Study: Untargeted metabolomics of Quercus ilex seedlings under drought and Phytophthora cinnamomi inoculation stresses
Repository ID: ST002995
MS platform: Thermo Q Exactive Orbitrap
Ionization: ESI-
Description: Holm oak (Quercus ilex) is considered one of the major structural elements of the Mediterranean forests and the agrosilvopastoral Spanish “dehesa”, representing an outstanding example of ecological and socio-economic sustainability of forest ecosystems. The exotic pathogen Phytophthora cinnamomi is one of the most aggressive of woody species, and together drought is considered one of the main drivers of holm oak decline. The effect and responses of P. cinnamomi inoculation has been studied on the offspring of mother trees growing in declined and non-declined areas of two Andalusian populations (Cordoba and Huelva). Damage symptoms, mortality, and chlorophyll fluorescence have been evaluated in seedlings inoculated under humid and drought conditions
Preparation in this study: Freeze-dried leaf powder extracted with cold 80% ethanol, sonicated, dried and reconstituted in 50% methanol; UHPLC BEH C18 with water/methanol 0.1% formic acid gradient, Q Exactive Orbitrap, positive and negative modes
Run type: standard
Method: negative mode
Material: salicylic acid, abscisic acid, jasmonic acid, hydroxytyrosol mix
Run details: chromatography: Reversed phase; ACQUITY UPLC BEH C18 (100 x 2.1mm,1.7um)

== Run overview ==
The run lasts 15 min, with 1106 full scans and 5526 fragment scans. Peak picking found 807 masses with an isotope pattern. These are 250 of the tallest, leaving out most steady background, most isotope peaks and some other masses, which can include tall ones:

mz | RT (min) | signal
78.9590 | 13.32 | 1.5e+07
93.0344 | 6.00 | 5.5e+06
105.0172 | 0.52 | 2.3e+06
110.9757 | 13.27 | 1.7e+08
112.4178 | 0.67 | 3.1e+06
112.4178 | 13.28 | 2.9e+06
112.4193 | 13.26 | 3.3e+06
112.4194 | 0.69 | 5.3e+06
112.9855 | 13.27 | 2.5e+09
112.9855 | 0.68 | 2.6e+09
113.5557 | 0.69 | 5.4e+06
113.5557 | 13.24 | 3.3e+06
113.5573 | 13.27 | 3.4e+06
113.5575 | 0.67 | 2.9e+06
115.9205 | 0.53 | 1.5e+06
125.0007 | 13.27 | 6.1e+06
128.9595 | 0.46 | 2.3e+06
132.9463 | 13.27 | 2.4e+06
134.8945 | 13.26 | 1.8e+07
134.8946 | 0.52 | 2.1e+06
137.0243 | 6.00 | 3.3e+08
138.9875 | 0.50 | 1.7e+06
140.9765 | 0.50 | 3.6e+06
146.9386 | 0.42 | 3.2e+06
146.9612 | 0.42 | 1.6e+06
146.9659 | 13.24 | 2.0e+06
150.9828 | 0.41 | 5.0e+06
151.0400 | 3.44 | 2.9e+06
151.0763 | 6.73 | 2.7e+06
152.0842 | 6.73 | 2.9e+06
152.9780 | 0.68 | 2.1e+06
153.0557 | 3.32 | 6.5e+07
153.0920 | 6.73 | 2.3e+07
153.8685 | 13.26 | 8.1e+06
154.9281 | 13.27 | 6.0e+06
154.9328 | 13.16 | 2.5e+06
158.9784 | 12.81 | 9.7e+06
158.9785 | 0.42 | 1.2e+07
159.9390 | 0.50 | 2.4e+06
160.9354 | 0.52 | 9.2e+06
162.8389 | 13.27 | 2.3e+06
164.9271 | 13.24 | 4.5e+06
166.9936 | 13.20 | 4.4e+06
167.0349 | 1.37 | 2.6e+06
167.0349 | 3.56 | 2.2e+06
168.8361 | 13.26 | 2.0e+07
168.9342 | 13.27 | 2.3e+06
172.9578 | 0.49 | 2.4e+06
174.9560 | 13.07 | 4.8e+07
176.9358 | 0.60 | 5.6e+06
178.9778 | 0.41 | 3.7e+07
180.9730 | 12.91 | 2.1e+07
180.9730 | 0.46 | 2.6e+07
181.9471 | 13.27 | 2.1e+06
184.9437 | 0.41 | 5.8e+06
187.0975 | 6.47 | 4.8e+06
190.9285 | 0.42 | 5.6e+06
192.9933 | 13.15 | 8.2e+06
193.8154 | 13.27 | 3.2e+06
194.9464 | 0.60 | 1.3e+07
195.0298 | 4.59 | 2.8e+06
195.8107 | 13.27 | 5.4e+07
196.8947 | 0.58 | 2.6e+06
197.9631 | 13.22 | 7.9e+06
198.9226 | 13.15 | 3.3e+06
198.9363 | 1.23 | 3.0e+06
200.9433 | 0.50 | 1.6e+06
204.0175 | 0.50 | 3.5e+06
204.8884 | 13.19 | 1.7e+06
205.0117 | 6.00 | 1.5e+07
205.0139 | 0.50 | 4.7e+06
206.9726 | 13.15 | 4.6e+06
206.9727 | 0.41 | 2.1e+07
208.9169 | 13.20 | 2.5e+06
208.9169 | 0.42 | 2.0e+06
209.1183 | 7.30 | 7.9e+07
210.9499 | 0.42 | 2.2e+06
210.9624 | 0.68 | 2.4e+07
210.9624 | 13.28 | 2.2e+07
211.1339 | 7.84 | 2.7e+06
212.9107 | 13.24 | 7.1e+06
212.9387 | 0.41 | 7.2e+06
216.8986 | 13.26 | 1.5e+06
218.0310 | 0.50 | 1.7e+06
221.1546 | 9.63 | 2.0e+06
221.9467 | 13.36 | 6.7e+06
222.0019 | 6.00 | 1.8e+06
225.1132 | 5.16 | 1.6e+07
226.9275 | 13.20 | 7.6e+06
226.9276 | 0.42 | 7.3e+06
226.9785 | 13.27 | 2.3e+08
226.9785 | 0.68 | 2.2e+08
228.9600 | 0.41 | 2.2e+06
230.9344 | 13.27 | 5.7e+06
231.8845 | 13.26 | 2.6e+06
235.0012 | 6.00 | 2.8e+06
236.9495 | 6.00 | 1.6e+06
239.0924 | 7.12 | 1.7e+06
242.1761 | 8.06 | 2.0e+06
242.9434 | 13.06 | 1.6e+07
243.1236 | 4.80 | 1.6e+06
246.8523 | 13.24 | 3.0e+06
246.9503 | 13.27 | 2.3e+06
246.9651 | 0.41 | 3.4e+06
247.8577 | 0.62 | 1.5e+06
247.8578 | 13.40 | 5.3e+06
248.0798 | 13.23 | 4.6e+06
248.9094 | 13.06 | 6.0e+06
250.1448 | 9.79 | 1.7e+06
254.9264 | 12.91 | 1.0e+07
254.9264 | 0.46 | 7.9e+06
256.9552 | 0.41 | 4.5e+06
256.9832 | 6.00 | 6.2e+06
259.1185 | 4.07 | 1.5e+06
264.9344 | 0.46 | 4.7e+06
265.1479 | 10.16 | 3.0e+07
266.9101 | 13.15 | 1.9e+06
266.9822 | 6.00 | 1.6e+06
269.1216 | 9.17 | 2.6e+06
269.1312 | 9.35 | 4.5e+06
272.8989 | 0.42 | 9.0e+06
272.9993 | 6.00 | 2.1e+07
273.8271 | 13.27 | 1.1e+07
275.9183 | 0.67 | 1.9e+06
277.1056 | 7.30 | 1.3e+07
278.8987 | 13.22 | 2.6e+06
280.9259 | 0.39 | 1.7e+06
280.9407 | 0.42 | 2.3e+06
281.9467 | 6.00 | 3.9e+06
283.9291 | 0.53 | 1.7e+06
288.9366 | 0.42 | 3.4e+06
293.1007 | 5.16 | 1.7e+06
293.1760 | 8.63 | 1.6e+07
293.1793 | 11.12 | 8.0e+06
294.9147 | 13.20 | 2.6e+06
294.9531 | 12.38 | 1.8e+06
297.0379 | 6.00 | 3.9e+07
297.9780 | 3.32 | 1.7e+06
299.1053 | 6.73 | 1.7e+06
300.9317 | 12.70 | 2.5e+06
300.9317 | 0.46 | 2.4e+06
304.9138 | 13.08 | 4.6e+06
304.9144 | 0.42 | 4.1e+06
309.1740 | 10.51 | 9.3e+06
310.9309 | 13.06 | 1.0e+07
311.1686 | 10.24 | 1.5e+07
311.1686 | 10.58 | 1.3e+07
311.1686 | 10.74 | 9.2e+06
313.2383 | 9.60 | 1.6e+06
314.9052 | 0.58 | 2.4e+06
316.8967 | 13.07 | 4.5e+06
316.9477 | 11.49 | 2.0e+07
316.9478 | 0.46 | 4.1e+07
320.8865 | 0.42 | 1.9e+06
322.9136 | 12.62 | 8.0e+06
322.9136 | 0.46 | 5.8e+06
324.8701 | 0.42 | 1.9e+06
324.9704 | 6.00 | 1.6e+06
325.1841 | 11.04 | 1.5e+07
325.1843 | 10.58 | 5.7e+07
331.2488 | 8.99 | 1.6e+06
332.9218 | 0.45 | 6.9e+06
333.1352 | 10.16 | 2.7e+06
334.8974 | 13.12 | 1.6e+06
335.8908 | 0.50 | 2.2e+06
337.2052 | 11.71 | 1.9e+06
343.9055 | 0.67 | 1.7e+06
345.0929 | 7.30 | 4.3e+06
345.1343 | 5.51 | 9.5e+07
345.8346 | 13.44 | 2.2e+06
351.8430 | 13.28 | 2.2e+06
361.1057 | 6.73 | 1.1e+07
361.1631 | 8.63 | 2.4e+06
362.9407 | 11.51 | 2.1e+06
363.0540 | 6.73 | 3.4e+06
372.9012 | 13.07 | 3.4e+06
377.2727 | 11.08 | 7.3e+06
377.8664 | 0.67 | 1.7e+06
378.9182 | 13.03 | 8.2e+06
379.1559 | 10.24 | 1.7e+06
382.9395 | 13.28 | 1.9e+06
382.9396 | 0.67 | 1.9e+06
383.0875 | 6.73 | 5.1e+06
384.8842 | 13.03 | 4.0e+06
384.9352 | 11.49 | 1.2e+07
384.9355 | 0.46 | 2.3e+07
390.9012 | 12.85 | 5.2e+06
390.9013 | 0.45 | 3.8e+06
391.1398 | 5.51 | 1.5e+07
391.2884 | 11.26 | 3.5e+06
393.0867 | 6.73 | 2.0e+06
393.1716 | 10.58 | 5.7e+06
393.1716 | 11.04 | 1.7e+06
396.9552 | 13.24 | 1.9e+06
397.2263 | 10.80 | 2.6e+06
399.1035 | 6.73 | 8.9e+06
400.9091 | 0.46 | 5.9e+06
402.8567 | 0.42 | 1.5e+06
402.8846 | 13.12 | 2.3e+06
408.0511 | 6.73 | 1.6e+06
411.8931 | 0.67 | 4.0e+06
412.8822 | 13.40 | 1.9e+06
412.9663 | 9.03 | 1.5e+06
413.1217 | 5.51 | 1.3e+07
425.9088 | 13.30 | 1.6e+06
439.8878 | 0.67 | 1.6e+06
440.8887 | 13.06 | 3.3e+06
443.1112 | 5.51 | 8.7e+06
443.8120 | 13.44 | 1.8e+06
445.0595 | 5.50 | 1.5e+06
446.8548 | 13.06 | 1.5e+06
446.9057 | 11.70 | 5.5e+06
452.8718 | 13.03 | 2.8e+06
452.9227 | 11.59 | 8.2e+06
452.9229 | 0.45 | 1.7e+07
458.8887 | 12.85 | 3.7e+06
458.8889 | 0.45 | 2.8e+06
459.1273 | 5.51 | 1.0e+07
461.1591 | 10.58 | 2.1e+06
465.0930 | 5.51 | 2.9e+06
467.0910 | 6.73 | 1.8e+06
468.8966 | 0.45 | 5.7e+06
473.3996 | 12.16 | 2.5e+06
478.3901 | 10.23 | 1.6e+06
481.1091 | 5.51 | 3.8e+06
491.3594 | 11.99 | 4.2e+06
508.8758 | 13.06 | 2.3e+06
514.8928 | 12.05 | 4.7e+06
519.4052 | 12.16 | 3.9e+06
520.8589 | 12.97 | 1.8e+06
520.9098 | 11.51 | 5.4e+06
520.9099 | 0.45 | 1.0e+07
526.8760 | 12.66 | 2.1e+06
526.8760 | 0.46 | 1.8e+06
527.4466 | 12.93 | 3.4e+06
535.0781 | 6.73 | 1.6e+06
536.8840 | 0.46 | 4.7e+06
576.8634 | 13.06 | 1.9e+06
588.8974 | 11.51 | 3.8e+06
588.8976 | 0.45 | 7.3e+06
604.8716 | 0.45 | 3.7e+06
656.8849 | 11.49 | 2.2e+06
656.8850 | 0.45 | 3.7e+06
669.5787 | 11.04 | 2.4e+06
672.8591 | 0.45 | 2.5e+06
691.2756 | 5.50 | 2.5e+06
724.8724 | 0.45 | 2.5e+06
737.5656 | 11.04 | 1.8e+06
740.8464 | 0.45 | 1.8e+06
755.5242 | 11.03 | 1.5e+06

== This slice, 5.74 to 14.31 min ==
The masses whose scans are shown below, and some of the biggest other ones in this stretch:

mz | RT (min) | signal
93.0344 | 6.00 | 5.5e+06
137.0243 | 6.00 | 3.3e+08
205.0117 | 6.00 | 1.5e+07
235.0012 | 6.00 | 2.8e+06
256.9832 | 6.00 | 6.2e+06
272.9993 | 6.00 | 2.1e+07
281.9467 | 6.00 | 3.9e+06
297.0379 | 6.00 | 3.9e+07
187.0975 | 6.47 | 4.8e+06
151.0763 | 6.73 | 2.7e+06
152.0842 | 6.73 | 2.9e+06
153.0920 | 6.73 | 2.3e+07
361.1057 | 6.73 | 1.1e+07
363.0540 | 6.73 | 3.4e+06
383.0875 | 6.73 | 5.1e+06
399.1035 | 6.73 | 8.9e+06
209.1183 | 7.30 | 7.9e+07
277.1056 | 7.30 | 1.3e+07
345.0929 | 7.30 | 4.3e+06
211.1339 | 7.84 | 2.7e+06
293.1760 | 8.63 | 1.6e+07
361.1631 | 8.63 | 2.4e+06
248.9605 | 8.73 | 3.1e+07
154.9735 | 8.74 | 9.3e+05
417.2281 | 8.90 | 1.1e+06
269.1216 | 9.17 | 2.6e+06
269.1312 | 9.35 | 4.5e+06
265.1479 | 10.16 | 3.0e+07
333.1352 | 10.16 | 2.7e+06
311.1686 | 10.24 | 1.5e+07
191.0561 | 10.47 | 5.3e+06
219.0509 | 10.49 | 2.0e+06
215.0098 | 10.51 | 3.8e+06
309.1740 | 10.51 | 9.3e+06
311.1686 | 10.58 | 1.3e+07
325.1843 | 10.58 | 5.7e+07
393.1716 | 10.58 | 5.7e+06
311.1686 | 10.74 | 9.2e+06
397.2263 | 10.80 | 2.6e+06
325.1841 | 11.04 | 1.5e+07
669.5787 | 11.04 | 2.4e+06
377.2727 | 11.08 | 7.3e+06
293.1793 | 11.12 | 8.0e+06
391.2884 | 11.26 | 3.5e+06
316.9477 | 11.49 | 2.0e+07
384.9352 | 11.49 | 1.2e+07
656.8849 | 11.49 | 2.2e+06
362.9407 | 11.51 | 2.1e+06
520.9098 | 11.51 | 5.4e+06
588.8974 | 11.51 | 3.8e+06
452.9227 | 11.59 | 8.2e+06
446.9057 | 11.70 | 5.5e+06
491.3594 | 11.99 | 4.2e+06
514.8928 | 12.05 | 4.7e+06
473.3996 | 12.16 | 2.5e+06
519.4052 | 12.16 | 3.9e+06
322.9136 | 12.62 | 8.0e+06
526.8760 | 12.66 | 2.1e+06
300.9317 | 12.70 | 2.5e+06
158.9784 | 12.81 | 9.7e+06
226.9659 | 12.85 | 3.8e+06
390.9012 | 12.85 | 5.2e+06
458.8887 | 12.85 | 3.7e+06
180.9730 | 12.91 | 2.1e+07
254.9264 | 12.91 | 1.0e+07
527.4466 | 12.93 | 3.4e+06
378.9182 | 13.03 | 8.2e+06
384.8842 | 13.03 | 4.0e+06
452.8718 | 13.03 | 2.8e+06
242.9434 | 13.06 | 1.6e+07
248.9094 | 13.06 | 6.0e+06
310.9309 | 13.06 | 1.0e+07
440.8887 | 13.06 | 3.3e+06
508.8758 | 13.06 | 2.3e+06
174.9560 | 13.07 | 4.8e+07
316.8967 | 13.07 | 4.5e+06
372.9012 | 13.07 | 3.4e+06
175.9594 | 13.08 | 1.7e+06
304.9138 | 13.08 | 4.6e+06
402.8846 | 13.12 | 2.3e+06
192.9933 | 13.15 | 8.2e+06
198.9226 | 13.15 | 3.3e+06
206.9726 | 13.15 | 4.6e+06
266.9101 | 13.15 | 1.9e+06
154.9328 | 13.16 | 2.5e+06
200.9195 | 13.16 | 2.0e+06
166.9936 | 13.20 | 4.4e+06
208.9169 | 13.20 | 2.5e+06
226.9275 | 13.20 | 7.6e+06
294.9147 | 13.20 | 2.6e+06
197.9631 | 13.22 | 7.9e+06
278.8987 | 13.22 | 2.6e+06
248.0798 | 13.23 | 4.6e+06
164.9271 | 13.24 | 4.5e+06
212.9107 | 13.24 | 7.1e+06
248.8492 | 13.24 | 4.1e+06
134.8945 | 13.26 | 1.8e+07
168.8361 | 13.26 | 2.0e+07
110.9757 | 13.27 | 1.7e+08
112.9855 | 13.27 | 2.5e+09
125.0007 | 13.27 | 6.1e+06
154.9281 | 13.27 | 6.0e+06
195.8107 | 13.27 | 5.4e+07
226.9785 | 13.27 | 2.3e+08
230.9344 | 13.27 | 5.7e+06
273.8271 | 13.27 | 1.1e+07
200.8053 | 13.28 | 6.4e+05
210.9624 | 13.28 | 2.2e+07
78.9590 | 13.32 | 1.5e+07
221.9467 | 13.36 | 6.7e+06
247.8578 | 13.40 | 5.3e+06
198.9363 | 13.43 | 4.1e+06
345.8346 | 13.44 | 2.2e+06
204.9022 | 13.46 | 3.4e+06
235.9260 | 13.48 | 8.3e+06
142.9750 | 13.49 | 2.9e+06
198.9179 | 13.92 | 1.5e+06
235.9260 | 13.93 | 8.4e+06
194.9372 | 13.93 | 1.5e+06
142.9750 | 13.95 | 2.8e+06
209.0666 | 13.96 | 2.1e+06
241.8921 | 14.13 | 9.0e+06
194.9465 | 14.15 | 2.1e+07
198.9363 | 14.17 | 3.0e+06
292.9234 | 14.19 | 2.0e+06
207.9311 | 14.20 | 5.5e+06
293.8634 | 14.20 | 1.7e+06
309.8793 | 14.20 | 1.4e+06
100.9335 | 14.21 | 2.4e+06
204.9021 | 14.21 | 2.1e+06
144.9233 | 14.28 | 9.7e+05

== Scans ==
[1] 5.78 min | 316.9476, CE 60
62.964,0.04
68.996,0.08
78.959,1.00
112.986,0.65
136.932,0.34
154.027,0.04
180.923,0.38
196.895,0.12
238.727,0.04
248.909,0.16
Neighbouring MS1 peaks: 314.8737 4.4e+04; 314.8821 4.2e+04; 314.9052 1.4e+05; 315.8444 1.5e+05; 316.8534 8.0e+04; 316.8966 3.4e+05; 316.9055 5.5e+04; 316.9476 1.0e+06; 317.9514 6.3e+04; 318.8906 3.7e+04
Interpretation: Likely inorganic or metal-containing ion. Confidence 0.80.

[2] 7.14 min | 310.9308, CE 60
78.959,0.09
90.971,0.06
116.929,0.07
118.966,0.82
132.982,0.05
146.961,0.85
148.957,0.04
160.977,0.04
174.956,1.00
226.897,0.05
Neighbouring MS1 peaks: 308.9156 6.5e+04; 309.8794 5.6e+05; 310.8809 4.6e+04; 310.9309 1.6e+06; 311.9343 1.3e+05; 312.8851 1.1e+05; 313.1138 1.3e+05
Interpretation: Likely inorganic or metal-containing ion. Confidence 0.80.

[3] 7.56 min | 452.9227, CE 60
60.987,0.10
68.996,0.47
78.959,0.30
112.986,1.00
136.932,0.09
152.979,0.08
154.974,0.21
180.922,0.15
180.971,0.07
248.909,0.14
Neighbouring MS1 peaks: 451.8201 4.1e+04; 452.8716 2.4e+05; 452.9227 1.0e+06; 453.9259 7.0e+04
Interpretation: Likely inorganic or metal-containing ion. Confidence 0.80.

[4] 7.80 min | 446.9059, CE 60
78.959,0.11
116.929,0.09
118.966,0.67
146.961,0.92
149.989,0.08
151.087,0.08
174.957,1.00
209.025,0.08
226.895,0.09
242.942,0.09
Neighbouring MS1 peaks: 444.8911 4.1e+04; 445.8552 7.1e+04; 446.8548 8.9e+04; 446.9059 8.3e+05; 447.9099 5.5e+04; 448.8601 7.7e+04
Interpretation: Likely inorganic or metal-containing ion. Confidence 0.80.

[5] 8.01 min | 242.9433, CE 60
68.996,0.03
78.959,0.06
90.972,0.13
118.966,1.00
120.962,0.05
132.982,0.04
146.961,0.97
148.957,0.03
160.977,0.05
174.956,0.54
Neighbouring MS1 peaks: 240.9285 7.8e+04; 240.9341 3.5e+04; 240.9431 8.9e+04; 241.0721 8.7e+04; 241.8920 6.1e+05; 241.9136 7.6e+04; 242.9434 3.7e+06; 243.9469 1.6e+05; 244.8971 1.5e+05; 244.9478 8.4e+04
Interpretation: Likely inorganic or metal-containing ion. Confidence 0.80.

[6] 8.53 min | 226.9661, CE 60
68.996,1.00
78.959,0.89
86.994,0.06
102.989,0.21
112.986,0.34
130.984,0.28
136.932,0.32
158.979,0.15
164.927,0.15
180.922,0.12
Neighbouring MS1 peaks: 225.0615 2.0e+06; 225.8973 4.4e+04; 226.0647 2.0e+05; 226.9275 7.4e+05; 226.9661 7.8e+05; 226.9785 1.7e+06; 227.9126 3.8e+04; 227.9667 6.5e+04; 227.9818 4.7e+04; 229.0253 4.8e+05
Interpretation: Likely inorganic or metal-containing ion. Confidence 0.80. The spectrum may be mixed.

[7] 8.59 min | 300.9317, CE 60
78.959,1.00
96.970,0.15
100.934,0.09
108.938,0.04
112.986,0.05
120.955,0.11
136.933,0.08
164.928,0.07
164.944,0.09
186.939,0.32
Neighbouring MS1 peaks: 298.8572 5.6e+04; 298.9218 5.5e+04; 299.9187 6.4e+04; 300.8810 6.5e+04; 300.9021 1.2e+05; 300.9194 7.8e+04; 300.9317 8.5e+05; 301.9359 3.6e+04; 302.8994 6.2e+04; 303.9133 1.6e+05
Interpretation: Likely inorganic or metal-containing ion. Confidence 0.80.

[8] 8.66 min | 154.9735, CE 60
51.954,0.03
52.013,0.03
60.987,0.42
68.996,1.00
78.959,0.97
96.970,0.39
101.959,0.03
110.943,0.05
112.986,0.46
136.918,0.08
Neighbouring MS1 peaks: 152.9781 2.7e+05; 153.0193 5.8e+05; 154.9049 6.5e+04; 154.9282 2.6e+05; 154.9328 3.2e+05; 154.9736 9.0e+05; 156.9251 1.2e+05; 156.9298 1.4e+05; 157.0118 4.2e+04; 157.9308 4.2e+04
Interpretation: Likely inorganic or metal-containing ion. Confidence 0.80.

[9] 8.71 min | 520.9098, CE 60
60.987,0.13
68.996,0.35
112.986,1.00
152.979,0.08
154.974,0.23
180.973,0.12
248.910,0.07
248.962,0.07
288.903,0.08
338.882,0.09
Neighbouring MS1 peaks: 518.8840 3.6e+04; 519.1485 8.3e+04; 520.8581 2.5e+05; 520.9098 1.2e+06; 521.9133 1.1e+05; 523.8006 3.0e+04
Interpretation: Likely inorganic or metal-containing ion. Confidence 0.80.

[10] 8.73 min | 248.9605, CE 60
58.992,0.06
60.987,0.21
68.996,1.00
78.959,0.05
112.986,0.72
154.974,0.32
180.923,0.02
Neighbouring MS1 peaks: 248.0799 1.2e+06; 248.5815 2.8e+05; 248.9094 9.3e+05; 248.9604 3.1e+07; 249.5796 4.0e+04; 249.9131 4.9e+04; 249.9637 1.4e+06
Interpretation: Likely inorganic or metal-containing ion. Confidence 0.80.

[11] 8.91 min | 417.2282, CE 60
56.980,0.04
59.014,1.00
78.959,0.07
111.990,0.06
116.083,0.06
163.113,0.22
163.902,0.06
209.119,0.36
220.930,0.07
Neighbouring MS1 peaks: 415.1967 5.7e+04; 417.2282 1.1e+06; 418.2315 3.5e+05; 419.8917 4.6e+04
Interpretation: C24H33O6-; most likely C24H34O6 as [M-H]-. No structure assigned. Confidence 0.84.
Peak assignments: 59.014 C2H3O2-; 163.113 C11H15O-; 209.119 C12H17O3-

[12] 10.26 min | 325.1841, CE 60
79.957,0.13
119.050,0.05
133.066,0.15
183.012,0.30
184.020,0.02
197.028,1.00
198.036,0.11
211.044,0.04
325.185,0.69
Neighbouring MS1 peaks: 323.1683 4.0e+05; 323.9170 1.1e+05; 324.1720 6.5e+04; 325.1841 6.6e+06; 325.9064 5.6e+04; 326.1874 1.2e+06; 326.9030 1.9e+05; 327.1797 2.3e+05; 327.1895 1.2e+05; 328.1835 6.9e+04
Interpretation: C18H29O3S-; most likely C18H30O3S as [M-H]-. No structure assigned. Confidence 0.99.
Candidates for C18H30O3S [M-H]-, with the chance of each: 4-dodecan-3-ylbenzenesulfonic acid, CCCCCCCCCC(CC)c1ccc(S(=O)(=O)O)cc1: 13%; something else: 87%
Peak assignments: 119.050 C8H7O-; 133.066 C9H9O-; 183.012 C8H7O3S-; 197.028 C9H9O3S-; 198.036 C9H10O3S-•; 325.185 C18H29O3S- precursor

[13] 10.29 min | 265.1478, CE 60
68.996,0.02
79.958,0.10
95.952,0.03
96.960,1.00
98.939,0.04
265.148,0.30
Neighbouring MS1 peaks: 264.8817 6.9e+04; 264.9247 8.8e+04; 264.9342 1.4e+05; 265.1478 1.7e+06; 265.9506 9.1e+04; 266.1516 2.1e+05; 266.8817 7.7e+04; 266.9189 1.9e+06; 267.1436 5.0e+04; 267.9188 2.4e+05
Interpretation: [M-H]- of C12H26O4S: Dodecyl sulfate, CCCCCCCCCCCCOS(=O)(=O)O, or an isomer much like it. Confidence 0.91.
Peak assignments: 96.960 HO4S-; 265.148 C12H25O4S- precursor

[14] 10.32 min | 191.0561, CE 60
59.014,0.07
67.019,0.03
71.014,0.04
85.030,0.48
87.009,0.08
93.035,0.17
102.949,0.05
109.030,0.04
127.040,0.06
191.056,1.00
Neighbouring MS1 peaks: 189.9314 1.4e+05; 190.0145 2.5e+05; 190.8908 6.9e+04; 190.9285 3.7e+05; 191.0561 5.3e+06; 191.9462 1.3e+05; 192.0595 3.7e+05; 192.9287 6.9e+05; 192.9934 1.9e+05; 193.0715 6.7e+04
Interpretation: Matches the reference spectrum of Quinic acid. Formula C7H12O6, ion [M-H]-, structure O=C(O)C1(O)CC(O)C(O)C(O)C1.
Peak assignments: 59.014 C2H3O2- acetate or sugar cross-ring ion; 67.019 C4H3O-; 71.014 C3H3O2-; 85.030 C4H5O2-; 87.009 C3H3O3-; 93.035 C6H5O-; 109.030 C6H5O2-; 127.040 C6H7O3- (CH2O2 + H2O lost); 191.056 C7H11O6- precursor

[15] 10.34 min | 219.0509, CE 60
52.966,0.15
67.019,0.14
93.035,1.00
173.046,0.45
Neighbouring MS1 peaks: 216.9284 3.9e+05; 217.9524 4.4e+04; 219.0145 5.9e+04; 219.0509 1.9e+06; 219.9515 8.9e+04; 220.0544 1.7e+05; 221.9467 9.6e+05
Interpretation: Composition C8H11O7-; not identified further. Confidence 1.00.
Peak assignments: 67.019 C4H3O-; 93.035 C6H5O-; 173.046 C7H9O5- (CH2O2 lost)

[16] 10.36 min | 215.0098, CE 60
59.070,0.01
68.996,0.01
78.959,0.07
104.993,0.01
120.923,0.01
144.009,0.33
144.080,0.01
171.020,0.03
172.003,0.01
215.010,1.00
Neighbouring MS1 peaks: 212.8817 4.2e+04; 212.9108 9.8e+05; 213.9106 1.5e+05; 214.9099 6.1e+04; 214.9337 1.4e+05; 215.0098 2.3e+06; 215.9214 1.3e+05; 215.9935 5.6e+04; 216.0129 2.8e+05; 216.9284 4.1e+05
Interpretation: C10H3N2O4-; most likely C10H4N2O4 as [M-H]-. No structure assigned. Confidence 0.99.
Candidates for C10H4N2O4 [M-H]-, with the chance of each: pyrrolo[3,4-f]isoindole-1,3,5,7-tetrone, O=c1[nH]c(=O)c2cc3c(=O)[nH]c(=O)c3cc12: 49%; pyrrolo[3,4-e]isoindole-1,3,6,8-tetrone, O=c1[nH]c(=O)c2c1ccc1c(=O)[nH]c(=O)c12: 11%; 3,5-diiminofuro[3,4-f][2]benzofuran-1,7-dione, N=c1oc(=O)c2cc3c(=O)oc(=N)c3cc12: 4%; something else: 36%

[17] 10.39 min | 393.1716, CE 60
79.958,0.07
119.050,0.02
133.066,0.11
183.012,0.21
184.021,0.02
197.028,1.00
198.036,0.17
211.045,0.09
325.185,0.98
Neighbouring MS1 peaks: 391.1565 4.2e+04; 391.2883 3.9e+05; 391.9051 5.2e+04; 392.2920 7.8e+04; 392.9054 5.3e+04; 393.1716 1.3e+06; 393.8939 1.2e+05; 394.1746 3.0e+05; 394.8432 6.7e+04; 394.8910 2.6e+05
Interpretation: Comes out with scan 12, and the two masses fit one molecule, C18H30O3S, as [M-H]- there and [M-H+HCOONa]- here. The ion is then C19H30NaO5S-.
Peak assignments: 133.066 C9H9O-; 183.012 C8H7O3S-; 197.028 C9H9O3S-; 198.036 C9H10O3S-•; 211.045 C10H11O3S-; 325.185 C18H29O3S- (CHNaO2 lost)

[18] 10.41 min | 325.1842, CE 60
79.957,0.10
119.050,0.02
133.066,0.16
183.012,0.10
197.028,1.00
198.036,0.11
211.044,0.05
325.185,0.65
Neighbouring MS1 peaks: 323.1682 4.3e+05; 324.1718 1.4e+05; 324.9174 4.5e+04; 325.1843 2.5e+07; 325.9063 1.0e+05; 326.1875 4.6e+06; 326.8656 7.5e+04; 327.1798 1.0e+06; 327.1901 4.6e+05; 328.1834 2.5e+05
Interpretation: Composition C18H29O3S-; not identified further. Confidence 1.00.
Peak assignments: 133.066 C9H9O-; 183.012 C8H7O3S-; 197.028 C9H9O3S-; 198.036 C9H10O3S-•; 211.044 C10H11O3S-; 325.185 C18H29O3S- precursor

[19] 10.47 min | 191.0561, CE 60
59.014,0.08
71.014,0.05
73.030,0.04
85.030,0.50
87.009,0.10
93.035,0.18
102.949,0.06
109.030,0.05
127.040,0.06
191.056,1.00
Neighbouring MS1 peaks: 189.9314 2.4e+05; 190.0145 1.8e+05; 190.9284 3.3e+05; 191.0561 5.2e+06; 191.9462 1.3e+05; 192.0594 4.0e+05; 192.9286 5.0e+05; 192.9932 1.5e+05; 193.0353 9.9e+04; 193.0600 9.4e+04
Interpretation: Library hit: Quinic acid; C7H12O6; [M-H]-; O=C(O)C1(O)CC(O)C(O)C(O)C1.
Peak assignments: 59.014 C2H3O2- acetate or sugar cross-ring ion; 71.014 C3H3O2-; 73.030 C3H5O2-; 85.030 C4H5O2-; 87.009 C3H3O3-; 93.035 C6H5O-; 109.030 C6H5O2-; 127.040 C6H7O3- (CH2O2 + H2O lost); 191.056 C7H11O6- precursor

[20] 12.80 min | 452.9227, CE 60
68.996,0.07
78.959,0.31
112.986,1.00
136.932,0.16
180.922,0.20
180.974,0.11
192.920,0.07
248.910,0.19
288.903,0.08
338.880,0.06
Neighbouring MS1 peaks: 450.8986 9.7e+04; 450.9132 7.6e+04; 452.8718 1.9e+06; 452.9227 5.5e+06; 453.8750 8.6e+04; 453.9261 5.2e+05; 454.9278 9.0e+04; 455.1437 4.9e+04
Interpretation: Likely inorganic or metal-containing ion. Confidence 0.80.

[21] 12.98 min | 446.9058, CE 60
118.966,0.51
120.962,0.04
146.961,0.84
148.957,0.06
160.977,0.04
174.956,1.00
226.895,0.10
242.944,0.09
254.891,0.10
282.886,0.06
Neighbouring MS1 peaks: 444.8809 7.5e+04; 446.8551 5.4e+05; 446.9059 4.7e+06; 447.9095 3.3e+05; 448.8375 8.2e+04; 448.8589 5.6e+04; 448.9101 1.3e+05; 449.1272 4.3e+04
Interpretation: Likely inorganic or metal-containing ion. Confidence 0.80.

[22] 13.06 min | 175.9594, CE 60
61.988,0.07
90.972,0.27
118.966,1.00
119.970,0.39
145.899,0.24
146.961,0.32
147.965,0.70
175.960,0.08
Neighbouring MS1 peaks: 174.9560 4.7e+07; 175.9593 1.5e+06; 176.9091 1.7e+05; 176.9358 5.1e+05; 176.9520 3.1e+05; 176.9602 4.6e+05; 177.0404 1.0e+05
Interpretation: Likely inorganic or metal-containing ion. Confidence 0.80.

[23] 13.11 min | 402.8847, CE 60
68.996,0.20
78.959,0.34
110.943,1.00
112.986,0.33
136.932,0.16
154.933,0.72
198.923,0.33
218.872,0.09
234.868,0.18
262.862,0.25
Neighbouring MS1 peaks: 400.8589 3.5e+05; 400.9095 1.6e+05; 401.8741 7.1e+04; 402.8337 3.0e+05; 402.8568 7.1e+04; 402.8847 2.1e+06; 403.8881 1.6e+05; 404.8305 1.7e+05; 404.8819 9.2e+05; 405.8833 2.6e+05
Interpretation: Likely inorganic or metal-containing ion. Confidence 0.80.

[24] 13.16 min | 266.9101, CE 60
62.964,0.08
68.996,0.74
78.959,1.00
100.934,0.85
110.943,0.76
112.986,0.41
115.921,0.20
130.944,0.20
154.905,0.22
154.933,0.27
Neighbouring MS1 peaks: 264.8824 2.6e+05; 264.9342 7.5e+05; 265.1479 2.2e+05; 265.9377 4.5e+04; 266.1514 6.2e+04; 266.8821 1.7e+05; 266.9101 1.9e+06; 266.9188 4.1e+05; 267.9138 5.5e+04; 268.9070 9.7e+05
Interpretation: Likely inorganic or metal-containing ion. Confidence 0.80.

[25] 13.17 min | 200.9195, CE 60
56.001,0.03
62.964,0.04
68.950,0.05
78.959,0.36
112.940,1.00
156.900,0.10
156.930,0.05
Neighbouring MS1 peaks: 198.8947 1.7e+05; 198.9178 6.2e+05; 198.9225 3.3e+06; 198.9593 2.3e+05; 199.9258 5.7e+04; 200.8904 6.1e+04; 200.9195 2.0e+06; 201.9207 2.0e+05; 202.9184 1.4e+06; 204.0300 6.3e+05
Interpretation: Likely inorganic or metal-containing ion. Confidence 0.80.

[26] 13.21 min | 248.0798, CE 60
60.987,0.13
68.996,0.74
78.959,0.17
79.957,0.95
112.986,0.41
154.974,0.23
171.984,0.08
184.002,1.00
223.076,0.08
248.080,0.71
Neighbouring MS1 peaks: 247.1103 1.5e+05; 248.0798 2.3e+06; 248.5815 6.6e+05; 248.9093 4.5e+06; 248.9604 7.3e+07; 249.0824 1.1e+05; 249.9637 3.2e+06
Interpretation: Likely multiply charged ion. This ion alone may not settle the call. Confidence 0.90.

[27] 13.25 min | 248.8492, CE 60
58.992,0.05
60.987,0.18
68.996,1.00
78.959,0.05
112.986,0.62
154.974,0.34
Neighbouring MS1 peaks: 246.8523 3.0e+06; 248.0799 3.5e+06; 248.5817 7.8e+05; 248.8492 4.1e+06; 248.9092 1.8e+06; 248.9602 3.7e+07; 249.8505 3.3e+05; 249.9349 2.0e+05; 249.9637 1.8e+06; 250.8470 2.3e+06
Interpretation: Likely inorganic or metal-containing ion. Confidence 0.80. The spectrum may be mixed.

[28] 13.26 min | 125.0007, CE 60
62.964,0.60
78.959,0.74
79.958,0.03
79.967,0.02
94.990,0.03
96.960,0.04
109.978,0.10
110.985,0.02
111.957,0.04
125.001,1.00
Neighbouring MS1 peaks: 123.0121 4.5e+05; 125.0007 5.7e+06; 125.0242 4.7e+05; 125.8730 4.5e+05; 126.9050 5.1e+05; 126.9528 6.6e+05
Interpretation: Tentatively Dimethyl phosphate, COP(=O)(O)OC (C2H7O4P, [M-H]-). Confidence 0.53. Class: Organic phosphoric acids and derivatives.
Candidates for C2H7O4P [M-H]-, with the chance of each: Dimethyl phosphate, COP(=O)(O)OC: 53%; something else: 47%
Peak assignments: 78.959 O3P- (C2H6O lost); 94.990 CH4O3P- (CH2O lost); 125.001 C2H6O4P- precursor

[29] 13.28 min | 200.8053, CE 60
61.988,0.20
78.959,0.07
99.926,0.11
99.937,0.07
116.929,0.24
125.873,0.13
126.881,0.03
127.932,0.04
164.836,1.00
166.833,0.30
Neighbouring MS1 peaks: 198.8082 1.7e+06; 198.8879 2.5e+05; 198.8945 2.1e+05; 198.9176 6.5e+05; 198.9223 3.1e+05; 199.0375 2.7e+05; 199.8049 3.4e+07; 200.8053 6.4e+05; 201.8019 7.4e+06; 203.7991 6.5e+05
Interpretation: Likely inorganic or metal-containing ion. Confidence 0.80.

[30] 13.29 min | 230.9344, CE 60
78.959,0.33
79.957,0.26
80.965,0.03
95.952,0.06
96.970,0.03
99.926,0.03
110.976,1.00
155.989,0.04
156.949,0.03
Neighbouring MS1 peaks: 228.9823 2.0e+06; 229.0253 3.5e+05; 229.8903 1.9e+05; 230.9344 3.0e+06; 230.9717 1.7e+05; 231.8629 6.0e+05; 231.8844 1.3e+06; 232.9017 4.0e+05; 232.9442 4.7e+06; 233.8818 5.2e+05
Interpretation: Likely inorganic or metal-containing ion. Confidence 0.80.

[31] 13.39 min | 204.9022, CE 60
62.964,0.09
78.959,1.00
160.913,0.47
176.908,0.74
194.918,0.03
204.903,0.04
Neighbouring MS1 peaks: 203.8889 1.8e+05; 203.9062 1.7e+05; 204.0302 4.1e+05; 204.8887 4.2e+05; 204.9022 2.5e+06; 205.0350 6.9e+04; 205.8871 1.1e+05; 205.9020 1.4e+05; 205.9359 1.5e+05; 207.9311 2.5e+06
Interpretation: Likely inorganic or metal-containing ion. Confidence 0.80.

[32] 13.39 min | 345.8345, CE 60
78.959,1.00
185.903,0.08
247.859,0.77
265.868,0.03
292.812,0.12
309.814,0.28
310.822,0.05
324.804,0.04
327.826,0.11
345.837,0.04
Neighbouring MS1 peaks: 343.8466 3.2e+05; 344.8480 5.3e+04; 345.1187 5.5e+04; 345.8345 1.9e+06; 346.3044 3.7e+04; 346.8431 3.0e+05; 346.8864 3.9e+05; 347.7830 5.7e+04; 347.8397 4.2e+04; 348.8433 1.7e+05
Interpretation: Likely inorganic or metal-containing ion. Confidence 0.80.

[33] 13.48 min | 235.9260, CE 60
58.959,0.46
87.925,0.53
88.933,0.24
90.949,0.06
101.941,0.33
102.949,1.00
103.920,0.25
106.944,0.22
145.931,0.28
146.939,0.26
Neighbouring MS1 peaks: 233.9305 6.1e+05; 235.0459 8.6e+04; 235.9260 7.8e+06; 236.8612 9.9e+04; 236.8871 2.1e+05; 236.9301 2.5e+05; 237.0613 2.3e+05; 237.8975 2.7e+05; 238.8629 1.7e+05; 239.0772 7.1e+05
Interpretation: Likely inorganic or metal-containing ion. Confidence 0.80.

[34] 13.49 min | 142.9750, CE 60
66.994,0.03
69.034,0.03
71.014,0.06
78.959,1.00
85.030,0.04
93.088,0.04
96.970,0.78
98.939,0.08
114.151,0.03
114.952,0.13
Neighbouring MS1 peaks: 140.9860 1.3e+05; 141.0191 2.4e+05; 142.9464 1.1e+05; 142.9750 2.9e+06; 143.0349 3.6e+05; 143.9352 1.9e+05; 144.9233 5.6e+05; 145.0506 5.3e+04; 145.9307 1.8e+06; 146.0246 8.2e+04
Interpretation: Best ion formula, uncertain: CH4O6P-. Confidence 0.87.
Peak assignments: 78.959 O3P- (CH2O2 + H2O lost); 96.970 H2O4P- (CH2O2 lost)

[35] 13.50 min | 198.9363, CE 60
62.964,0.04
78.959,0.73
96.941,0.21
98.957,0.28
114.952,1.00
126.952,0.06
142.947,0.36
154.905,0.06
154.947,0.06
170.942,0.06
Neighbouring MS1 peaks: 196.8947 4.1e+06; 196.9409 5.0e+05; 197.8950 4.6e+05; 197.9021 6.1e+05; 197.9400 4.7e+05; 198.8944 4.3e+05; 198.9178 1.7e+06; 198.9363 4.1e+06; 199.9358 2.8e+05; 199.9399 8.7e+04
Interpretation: Likely inorganic or metal-containing ion. Confidence 0.80.

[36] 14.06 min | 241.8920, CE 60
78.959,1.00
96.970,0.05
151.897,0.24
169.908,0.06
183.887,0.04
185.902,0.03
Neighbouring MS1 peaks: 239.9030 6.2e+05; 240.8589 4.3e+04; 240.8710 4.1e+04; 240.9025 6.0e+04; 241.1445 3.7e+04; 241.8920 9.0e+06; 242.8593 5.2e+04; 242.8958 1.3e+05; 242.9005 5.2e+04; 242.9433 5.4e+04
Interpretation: Likely inorganic or metal-containing ion. Confidence 0.80.

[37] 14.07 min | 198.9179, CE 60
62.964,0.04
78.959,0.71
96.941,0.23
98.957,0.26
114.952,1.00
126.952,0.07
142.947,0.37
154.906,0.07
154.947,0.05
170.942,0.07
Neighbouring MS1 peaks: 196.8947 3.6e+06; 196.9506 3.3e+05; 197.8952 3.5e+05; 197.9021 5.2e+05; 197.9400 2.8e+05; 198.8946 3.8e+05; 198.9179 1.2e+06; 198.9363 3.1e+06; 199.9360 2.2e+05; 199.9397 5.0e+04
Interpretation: Likely inorganic or metal-containing ion. Confidence 0.80. The spectrum may be mixed.

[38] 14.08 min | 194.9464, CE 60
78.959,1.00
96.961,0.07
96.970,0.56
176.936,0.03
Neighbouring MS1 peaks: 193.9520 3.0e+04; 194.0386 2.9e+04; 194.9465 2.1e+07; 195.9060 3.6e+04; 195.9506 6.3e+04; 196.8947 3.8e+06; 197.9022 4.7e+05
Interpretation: Likely inorganic or metal-containing ion. Confidence 0.80.

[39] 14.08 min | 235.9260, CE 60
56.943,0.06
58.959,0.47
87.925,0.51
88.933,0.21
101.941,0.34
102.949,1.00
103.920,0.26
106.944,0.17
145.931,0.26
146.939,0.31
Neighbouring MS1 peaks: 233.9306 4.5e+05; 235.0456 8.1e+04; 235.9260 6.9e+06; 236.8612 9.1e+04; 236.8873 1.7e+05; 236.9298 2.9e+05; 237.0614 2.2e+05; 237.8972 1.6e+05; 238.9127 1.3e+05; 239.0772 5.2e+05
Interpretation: Likely inorganic or metal-containing ion. Confidence 0.80.

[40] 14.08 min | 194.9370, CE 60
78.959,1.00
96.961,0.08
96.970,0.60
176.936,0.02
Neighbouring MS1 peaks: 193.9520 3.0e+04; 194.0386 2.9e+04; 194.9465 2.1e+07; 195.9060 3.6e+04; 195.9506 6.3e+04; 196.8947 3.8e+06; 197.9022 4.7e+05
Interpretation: Likely inorganic or metal-containing ion. Confidence 0.80. The spectrum may be mixed.

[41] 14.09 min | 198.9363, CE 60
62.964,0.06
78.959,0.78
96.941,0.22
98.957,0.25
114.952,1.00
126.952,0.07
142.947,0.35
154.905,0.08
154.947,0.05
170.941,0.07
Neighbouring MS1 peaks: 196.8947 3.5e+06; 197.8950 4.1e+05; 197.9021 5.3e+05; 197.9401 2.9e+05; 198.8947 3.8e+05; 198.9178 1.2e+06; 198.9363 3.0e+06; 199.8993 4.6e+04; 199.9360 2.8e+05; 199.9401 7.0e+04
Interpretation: Likely inorganic or metal-containing ion. Confidence 0.80.

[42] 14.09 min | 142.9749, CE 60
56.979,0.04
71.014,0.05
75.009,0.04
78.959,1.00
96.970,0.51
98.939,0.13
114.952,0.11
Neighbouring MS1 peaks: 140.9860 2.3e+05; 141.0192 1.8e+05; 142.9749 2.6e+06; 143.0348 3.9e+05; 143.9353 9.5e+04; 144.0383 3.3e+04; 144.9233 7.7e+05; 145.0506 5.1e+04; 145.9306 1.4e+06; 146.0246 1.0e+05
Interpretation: Best ion formula, uncertain: CH4O6P-. Confidence 0.87.
Peak assignments: 78.959 O3P- (CH2O2 + H2O lost); 96.970 H2O4P- (CH2O2 lost)

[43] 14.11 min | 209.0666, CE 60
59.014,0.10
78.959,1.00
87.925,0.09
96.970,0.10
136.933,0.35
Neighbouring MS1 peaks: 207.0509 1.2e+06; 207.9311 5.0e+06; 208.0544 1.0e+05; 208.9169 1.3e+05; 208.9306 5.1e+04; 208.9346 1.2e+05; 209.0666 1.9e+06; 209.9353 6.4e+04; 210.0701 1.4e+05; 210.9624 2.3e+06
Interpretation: Likely inorganic or metal-containing ion. Confidence 0.80.

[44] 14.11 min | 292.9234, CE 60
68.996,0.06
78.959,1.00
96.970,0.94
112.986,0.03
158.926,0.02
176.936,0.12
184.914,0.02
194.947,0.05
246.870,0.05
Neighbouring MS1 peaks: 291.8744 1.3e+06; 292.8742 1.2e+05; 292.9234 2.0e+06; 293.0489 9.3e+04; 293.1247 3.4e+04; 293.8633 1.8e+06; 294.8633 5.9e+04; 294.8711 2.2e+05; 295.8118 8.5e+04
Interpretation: Likely inorganic or metal-containing ion. Confidence 0.80.

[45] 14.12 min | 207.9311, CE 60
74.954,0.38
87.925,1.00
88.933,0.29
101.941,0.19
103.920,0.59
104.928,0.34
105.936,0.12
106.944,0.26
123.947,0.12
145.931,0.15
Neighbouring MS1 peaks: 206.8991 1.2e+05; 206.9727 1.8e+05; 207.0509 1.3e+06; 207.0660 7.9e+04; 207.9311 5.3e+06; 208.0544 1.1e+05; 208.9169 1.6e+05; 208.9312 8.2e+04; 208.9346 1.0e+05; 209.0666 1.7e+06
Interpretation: Likely inorganic or metal-containing ion. Confidence 0.80.

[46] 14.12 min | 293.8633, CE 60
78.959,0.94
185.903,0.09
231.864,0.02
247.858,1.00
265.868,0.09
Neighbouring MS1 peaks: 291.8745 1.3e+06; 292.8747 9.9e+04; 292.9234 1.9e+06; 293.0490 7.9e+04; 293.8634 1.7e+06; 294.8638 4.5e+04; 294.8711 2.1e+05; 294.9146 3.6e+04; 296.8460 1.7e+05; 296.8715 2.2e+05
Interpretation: Likely inorganic or metal-containing ion. Confidence 0.80.

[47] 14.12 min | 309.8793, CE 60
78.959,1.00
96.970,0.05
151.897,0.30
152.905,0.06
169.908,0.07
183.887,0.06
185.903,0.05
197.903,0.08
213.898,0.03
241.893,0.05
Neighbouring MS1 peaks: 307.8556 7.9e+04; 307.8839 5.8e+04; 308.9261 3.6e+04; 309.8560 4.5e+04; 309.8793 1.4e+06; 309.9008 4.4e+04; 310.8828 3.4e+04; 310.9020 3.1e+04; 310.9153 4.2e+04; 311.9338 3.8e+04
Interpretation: Likely inorganic or metal-containing ion. Confidence 0.80.

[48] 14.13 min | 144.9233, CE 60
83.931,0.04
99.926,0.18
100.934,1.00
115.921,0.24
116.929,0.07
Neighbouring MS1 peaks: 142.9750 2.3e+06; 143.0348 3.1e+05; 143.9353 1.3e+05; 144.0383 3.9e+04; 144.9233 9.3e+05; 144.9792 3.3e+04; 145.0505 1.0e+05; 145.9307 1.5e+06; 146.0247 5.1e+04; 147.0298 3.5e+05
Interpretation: Likely inorganic or metal-containing ion. Confidence 0.80.

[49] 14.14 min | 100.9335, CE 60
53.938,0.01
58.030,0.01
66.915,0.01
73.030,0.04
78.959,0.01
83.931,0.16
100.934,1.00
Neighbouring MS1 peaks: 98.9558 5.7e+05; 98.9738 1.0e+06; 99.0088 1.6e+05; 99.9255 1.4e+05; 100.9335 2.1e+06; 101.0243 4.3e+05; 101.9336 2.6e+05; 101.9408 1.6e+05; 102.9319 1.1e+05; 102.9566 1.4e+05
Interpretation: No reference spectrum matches. Formula: undetermined.

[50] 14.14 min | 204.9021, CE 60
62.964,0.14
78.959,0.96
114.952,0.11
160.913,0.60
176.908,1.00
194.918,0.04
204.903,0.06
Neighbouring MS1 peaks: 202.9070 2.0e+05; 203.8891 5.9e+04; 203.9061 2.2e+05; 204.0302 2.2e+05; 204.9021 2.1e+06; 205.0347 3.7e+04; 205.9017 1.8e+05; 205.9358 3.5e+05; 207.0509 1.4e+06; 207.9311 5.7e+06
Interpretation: Likely inorganic or metal-containing ion. Confidence 0.80.

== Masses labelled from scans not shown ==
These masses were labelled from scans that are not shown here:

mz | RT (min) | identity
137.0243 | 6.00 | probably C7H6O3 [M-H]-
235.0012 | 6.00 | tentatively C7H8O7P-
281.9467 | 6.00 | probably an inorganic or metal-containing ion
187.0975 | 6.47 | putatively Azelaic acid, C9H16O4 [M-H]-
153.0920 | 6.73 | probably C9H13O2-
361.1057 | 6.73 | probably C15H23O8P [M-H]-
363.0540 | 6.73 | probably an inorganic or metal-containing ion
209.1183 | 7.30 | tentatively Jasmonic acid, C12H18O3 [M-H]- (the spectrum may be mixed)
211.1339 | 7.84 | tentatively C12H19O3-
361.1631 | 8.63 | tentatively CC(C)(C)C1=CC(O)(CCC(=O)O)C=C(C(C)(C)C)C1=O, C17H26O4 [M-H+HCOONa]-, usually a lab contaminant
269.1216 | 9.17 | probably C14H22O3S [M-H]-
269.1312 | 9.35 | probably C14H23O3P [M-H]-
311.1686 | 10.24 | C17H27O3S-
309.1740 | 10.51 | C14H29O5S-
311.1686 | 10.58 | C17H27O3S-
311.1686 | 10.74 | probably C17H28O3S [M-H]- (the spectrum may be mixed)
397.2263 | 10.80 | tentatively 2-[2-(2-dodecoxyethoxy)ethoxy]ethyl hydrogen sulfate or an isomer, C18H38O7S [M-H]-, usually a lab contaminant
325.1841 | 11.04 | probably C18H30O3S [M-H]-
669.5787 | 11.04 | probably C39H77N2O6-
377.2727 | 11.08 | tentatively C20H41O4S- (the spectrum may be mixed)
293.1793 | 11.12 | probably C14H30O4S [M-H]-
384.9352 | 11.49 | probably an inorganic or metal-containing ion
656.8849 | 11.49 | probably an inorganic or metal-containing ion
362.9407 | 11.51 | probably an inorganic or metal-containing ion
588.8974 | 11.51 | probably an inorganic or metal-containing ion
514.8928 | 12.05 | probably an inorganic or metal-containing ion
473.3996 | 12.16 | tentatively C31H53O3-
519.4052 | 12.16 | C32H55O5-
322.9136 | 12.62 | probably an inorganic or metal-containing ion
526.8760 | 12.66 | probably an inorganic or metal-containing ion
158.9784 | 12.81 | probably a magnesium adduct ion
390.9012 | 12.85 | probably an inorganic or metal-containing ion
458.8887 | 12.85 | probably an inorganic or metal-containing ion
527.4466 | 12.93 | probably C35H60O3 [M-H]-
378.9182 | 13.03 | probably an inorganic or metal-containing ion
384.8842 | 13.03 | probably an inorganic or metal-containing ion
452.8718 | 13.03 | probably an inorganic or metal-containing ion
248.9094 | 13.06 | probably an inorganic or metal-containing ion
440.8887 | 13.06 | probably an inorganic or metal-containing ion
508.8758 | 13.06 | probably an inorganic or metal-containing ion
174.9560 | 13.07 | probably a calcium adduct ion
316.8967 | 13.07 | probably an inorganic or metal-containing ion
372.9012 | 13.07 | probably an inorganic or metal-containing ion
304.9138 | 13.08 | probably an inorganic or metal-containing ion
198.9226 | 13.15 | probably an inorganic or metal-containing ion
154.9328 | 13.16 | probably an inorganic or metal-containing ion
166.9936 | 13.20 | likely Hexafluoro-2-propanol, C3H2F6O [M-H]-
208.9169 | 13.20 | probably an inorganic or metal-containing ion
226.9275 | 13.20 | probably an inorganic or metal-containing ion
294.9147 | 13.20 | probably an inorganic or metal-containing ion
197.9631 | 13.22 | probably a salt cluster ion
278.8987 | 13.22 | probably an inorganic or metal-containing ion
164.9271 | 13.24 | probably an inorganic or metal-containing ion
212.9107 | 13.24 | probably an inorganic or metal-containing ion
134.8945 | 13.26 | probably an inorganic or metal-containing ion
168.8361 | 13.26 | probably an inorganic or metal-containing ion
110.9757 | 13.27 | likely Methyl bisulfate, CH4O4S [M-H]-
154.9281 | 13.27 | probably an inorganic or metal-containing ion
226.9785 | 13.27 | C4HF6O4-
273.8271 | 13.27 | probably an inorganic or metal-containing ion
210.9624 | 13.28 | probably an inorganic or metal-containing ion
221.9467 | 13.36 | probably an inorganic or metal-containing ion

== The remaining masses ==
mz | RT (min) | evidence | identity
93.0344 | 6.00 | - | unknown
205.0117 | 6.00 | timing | probably [M-H+HCOONa]- of the molecule that gives 137.0243 (C7H6O3)
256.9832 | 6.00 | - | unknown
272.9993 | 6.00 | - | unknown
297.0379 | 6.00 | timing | probably [2M+Na-2H]- of the molecule that gives 137.0243 (C7H6O3)
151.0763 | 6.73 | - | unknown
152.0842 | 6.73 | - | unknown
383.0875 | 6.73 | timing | probably [M+Na-2H]- of the molecule that gives 361.1057 (C15H23O8P)
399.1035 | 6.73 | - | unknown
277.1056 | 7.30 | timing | probably [M-H+HCOONa]- of the molecule that gives 209.1183 (tentatively Jasmonic acid)
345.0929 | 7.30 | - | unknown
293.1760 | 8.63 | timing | probably [M-H]- of the molecule that gives 361.1631 (tentatively CC(C)(C)C1=CC(O)(CCC(=O)O)C=C(C(C)(C)C)C1=O), usually a lab contaminant
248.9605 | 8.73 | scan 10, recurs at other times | probably an inorganic or metal-containing ion (perhaps background, or a peak's tail)
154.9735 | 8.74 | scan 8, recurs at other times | probably an inorganic or metal-containing ion (perhaps background, or a peak's tail)
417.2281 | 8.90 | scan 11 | probably C24H34O6 [M-H]-
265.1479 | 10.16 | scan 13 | Dodecyl sulfate or an isomer, C12H26O4S [M-H]-, usually a lab contaminant
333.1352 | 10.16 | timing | probably [M-H+HCOONa]- of the molecule that gives 265.1479 (Dodecyl sulfate or an isomer), usually a lab contaminant
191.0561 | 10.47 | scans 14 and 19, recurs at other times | putatively Quinic acid, C7H12O6 [M-H]- (perhaps background, or a peak's tail)
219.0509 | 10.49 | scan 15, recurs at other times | C8H11O7- (perhaps background, or a peak's tail)
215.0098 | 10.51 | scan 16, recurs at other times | probably C10H4N2O4 [M-H]- (perhaps background, or a peak's tail)
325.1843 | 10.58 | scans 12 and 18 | probably C18H30O3S [M-H]-
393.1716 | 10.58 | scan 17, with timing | probably [M-H+HCOONa]- of the molecule that gives 325.1843 (C18H30O3S)
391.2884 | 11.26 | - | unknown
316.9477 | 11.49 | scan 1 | probably an inorganic or metal-containing ion
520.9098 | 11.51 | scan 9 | probably an inorganic or metal-containing ion
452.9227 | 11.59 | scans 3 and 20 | probably an inorganic or metal-containing ion
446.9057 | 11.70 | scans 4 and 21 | probably an inorganic or metal-containing ion
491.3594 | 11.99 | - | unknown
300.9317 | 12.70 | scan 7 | probably an inorganic or metal-containing ion
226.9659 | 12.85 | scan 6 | probably an inorganic or metal-containing ion
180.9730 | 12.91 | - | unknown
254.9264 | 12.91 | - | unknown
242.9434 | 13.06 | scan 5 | probably an inorganic or metal-containing ion
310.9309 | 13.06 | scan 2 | probably an inorganic or metal-containing ion
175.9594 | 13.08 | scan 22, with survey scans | probably an isotope peak of 174.9560
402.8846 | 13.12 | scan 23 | probably an inorganic or metal-containing ion
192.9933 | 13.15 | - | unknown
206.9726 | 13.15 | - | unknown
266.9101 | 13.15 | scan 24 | probably an inorganic or metal-containing ion
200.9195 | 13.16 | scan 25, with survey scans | probably an isotope peak of 198.9226
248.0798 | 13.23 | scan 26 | probably a multiply charged ion
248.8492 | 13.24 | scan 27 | probably an inorganic or metal-containing ion
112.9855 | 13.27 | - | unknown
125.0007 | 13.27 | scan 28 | tentatively Dimethyl phosphate, C2H7O4P [M-H]-
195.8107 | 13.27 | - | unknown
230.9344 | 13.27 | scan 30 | probably an inorganic or metal-containing ion
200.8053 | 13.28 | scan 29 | probably an inorganic or metal-containing ion
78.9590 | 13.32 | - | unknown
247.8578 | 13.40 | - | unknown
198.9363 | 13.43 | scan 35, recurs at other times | probably an inorganic or metal-containing ion (perhaps background, or a peak's tail)
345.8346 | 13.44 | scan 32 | probably an inorganic or metal-containing ion
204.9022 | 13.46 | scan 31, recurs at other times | probably an inorganic or metal-containing ion (perhaps background, or a peak's tail)
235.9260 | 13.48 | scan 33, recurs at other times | probably an inorganic or metal-containing ion (perhaps background, or a peak's tail)
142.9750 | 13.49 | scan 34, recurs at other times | tentatively CH4O6P- (perhaps background, or a peak's tail)
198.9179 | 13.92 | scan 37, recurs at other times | probably an inorganic or metal-containing ion (perhaps background, or a peak's tail)
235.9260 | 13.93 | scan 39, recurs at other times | probably an inorganic or metal-containing ion (perhaps background, or a peak's tail)
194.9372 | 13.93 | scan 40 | probably an inorganic or metal-containing ion
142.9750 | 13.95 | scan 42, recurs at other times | tentatively CH4O6P- (perhaps background, or a peak's tail)
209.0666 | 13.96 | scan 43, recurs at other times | probably an inorganic or metal-containing ion (perhaps background, or a peak's tail)
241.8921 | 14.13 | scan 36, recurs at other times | probably an inorganic or metal-containing ion (perhaps background, or a peak's tail)
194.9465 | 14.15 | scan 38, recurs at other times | probably an inorganic or metal-containing ion (perhaps background, or a peak's tail)
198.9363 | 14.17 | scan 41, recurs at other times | probably an inorganic or metal-containing ion (perhaps background, or a peak's tail)
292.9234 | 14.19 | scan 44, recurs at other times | probably an inorganic or metal-containing ion (perhaps background, or a peak's tail)
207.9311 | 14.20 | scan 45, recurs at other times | probably an inorganic or metal-containing ion (perhaps background, or a peak's tail)
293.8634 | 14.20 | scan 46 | probably an inorganic or metal-containing ion
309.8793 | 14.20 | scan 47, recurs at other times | probably an inorganic or metal-containing ion (perhaps background, or a peak's tail)
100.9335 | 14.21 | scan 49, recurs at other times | unknown (perhaps background, or a peak's tail)
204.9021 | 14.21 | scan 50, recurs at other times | probably an inorganic or metal-containing ion (perhaps background, or a peak's tail)
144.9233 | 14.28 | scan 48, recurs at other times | probably an inorganic or metal-containing ion (perhaps background, or a peak's tail)

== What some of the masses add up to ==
- At 6.00 min, 3 masses probably come from one molecule, C7H6O3: 137.0243 [M-H]-, 205.0117 [M-H+HCOONa]- and 297.0379 [2M+Na-2H]-.
- At 6.73 min, 2 masses probably come from one molecule, C15H23O8P: 361.1057 [M-H]- and 383.0875 [M+Na-2H]-.
- At 7.30 min, 2 masses probably come from one molecule, tentatively Jasmonic acid (C12H18O3): 209.1183 [M-H]- and 277.1056 [M-H+HCOONa]-.
- At 8.63 min, 2 masses probably come from one molecule, tentatively CC(C)(C)C1=CC(O)(CCC(=O)O)C=C(C(C)(C)C)C1=O (C17H26O4), usually a lab contaminant: 361.1631 [M-H+HCOONa]- and 293.1760 [M-H]-.
- At 10.16 min, 2 masses probably come from one molecule, Dodecyl sulfate or an isomer (C12H26O4S), usually a lab contaminant: 265.1479 [M-H]- and 333.1352 [M-H+HCOONa]-.
- At 10.58 min, 2 masses probably come from one molecule, C18H30O3S: 325.1843 [M-H]- and 393.1716 [M-H+HCOONa]-.